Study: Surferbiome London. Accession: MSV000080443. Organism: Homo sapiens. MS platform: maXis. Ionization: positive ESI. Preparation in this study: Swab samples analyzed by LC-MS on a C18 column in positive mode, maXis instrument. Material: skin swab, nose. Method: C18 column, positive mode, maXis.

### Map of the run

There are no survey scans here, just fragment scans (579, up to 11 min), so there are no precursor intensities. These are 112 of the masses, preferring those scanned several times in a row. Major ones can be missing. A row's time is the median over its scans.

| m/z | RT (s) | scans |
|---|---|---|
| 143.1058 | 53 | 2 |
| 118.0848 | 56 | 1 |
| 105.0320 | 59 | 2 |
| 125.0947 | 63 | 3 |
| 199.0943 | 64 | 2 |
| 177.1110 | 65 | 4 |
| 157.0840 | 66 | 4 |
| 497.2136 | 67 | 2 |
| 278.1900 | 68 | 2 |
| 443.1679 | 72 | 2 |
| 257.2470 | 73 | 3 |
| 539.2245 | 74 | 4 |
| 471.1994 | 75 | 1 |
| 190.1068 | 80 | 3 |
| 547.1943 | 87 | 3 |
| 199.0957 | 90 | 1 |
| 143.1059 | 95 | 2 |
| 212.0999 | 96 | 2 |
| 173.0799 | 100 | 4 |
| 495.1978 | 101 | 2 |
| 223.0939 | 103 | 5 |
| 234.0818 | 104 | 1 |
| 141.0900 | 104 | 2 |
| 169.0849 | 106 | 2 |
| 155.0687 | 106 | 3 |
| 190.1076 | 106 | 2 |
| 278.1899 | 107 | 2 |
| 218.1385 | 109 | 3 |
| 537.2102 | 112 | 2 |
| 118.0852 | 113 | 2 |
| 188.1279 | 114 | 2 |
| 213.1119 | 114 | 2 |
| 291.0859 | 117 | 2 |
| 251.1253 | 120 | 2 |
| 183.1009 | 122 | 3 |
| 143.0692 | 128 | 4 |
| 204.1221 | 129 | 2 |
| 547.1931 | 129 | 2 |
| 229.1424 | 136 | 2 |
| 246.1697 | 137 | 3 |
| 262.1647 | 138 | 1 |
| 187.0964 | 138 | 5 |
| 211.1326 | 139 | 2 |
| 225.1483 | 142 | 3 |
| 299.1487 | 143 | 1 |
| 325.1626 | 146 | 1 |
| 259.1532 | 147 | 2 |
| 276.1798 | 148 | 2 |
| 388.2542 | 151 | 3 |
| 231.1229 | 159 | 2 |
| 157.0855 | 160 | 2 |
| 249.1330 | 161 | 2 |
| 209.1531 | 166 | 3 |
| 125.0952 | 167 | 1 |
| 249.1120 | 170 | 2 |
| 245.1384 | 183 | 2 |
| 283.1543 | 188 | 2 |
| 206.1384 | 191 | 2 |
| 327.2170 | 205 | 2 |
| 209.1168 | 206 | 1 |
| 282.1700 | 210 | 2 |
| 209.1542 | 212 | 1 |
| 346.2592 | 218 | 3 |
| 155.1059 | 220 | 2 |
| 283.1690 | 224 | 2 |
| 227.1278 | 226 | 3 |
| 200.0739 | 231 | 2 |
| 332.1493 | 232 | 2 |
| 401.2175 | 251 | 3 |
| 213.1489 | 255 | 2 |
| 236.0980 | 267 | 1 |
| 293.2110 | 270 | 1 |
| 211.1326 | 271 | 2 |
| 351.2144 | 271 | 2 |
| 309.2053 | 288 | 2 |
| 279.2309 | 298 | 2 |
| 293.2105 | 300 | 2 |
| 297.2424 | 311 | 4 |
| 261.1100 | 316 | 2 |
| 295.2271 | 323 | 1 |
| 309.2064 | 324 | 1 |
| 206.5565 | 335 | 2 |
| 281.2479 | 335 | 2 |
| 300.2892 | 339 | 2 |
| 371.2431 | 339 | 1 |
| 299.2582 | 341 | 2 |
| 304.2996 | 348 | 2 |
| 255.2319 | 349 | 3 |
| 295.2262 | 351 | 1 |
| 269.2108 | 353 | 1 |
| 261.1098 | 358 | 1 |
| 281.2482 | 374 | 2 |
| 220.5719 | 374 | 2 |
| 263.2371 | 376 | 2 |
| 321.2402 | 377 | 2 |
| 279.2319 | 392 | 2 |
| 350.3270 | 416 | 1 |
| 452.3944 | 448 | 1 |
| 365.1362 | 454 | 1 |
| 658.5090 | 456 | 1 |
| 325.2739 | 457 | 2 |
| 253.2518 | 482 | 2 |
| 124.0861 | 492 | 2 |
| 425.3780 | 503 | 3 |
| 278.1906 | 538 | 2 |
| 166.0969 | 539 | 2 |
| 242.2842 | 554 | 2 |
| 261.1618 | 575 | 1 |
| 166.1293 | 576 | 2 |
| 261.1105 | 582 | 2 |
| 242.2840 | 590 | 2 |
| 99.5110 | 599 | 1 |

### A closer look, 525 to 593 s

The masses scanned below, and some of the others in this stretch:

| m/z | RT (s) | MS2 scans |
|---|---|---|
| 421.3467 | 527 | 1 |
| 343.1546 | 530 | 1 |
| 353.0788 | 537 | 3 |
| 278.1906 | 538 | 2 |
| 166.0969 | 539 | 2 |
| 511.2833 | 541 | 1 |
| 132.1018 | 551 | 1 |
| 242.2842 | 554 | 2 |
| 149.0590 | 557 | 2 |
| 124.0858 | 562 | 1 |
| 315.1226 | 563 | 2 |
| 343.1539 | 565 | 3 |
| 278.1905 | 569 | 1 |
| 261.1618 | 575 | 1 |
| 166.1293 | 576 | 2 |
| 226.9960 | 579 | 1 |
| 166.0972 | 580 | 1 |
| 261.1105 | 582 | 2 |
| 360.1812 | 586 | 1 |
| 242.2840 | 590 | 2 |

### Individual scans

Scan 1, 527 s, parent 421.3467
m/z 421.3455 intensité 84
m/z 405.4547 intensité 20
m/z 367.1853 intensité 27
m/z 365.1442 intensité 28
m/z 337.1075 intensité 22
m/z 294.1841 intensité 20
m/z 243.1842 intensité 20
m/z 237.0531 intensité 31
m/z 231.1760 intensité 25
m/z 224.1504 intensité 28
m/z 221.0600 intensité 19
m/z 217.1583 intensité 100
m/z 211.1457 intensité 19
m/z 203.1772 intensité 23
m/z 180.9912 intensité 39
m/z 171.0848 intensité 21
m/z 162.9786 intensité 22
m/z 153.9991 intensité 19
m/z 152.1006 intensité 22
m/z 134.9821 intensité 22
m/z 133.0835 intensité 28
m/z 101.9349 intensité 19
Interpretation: Tentative composition C30H45O+. Much of the strong signal is not assigned to this ion.

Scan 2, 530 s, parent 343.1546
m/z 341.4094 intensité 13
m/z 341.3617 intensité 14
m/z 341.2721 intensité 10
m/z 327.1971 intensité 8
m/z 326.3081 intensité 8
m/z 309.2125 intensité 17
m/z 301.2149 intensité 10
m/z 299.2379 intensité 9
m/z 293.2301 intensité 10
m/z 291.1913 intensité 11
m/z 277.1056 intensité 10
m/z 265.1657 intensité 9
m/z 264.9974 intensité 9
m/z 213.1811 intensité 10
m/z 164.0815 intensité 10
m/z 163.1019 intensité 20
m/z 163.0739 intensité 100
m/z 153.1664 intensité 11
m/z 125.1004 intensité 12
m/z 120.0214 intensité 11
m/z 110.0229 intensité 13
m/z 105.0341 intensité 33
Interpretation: [M+H]+ of C20H22O5; a weak lead is Di(propylene glycol) dibenzoate, CC(COCC(C)OC(=O)c1ccccc1)OC(=O)c1ccccc1 or something close to it.

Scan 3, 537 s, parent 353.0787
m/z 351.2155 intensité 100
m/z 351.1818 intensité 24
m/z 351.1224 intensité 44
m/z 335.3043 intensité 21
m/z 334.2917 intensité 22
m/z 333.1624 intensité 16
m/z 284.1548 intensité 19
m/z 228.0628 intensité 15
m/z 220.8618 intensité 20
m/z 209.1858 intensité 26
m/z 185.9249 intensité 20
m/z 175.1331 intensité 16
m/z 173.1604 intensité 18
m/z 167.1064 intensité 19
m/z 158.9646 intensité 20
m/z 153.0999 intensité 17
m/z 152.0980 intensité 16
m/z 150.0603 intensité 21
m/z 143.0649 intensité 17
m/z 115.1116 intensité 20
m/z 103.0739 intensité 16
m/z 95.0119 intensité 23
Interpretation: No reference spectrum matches. No formula scored well. Low-mass fragments fit 115.1116 C7H15O+, 95.0119 C5H3O2+.

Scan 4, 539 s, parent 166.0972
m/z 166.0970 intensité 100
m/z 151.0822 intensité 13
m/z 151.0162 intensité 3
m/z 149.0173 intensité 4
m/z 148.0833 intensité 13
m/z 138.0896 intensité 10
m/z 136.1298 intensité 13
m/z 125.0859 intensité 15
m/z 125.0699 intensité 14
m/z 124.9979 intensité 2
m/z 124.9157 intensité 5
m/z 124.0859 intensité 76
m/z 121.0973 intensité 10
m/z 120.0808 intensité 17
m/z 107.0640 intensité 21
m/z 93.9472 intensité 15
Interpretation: Ion formula C8H12N3O+; adduct and structure open. A better scan would help confirm this.

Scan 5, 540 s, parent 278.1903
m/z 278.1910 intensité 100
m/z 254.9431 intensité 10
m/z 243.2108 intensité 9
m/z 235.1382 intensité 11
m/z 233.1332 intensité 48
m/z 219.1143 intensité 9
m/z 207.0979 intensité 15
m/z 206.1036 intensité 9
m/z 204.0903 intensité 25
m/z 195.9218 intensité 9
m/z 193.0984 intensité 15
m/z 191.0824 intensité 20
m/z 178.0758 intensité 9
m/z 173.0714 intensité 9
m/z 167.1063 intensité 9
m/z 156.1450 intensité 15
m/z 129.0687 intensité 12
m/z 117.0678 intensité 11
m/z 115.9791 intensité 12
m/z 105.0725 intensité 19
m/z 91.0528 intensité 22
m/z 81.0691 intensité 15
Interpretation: Ion formula C20H24N+; adduct and structure open.

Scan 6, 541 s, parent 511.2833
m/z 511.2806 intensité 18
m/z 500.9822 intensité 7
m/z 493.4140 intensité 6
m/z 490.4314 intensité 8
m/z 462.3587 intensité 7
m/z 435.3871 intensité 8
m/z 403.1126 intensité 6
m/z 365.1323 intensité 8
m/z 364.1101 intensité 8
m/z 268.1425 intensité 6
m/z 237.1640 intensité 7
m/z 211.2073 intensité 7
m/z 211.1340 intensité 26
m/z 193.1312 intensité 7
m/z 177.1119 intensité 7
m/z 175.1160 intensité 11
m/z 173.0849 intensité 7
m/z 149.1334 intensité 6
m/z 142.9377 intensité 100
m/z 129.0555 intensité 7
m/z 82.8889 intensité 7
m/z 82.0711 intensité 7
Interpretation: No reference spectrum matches. No formula scored well.

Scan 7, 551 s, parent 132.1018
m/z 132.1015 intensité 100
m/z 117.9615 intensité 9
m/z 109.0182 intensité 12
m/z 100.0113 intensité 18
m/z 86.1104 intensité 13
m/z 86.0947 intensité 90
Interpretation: Ion formula C6H14NO2+; adduct and structure open.

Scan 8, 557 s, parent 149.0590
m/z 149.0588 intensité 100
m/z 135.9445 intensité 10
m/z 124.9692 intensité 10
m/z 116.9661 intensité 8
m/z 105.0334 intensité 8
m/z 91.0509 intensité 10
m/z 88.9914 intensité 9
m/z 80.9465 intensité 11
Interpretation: Tentative composition C9H9O2+. A better scan would help confirm this.

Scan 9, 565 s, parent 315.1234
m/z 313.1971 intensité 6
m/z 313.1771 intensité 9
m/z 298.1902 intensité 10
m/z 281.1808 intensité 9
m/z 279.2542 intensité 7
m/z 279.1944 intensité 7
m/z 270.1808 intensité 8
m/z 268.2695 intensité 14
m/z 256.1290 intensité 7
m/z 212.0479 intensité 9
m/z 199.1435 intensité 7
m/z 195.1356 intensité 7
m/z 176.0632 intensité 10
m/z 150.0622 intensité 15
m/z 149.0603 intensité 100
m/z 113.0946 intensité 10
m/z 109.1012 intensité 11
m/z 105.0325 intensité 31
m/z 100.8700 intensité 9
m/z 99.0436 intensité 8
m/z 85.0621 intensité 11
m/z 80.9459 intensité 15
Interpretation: Tentative composition C18H19O5+.

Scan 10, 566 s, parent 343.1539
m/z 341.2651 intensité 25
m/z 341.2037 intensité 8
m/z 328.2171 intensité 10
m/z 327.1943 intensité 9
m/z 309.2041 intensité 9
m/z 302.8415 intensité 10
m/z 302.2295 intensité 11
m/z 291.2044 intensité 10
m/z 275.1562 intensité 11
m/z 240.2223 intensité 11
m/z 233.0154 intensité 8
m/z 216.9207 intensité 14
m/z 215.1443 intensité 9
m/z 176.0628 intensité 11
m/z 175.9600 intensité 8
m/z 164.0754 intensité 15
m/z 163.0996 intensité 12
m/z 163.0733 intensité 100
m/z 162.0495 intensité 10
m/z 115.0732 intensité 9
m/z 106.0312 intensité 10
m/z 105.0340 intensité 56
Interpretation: Ion formula C20H23O5+; adduct and structure open. Much of the strong signal is not assigned to this ion.

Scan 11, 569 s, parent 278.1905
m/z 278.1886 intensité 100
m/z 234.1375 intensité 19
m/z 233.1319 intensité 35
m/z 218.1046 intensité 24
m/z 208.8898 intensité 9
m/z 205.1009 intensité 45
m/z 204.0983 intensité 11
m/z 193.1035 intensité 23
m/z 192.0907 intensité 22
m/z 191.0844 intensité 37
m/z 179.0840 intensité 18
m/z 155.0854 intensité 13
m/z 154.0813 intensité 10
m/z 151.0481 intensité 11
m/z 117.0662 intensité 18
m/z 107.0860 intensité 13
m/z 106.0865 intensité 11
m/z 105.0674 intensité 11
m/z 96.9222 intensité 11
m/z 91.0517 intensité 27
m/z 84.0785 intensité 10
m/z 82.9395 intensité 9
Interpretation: Ion formula C20H24N+; adduct and structure open.

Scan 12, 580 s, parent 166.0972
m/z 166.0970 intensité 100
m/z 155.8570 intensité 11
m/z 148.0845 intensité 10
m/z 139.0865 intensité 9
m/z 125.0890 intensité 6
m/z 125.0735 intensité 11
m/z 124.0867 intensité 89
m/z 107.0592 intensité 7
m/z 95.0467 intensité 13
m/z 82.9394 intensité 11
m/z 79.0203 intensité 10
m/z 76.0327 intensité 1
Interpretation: Likely formula C8H11N3O ([M+H]+, ion C8H12N3O+). Class: Organonitrogen compounds. A better scan would help confirm this.
Peak formulas, by exact mass:
- m/z 95.0467 C4H5N3+•
- m/z 107.0592 C6H7N2+
- m/z 124.0867 C6H10N3+
- m/z 139.0865 C7H11N2O+
- m/z 166.0970 precursor

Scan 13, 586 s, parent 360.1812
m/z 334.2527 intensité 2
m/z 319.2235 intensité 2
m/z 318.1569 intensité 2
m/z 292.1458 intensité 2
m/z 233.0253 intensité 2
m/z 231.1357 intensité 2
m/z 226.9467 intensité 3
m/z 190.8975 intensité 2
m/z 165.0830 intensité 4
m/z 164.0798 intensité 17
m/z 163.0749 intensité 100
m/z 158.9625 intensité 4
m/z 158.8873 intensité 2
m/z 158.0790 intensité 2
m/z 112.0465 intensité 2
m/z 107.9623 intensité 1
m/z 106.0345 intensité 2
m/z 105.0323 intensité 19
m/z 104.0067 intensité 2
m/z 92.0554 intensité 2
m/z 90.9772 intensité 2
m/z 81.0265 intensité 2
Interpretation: Ion formula C20H26NO5+; adduct and structure open. A better scan would help confirm this.
Peak formulas, by exact mass:
- m/z 105.0323 C7H5O+
- m/z 163.0749 C10H11O2+

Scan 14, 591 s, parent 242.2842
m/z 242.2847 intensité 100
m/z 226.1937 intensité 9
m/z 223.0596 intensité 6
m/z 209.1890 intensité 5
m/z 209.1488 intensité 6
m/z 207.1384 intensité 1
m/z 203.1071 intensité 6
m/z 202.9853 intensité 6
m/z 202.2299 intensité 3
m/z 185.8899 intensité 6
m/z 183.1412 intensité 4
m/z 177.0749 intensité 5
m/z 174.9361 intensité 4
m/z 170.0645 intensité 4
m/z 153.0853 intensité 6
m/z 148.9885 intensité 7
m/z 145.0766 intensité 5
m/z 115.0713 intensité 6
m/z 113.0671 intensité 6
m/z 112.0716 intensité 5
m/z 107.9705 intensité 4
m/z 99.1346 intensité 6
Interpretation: Tentative composition C16H36N+.

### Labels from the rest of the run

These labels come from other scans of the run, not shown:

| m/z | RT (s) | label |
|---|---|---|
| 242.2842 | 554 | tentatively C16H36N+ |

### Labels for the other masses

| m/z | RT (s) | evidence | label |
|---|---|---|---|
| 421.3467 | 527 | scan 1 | tentatively C30H45O+ (the spectrum may be mixed) |
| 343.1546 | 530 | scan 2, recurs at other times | tentatively Di(propylene glycol) dibenzoate or an isomer, C20H22O5 [M+H]+, usually a lab contaminant (perhaps background, or a peak's tail) |
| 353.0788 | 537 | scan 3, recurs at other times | no label (perhaps background, or a peak's tail) |
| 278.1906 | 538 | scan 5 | probably C20H24N+ |
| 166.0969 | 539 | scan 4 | probably C8H12N3O+ |
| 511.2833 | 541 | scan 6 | no label |
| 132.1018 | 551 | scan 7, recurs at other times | probably C6H14NO2+ (perhaps background, or a peak's tail) |
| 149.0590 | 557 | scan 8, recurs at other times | tentatively C9H9O2+ (perhaps background, or a peak's tail) |
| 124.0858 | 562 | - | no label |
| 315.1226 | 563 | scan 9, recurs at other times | tentatively C18H19O5+ (perhaps background, or a peak's tail) |
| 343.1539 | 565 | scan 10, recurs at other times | probably C20H23O5+ (the spectrum may be mixed) (perhaps background, or a peak's tail) |
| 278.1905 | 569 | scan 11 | probably C20H24N+ |
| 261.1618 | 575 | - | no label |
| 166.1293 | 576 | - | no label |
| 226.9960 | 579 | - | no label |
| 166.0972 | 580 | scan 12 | probably C8H11N3O [M+H]+ |
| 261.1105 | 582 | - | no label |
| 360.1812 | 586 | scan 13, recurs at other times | probably C20H26NO5+ (perhaps background, or a peak's tail) |
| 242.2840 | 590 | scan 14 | tentatively C16H36N+ |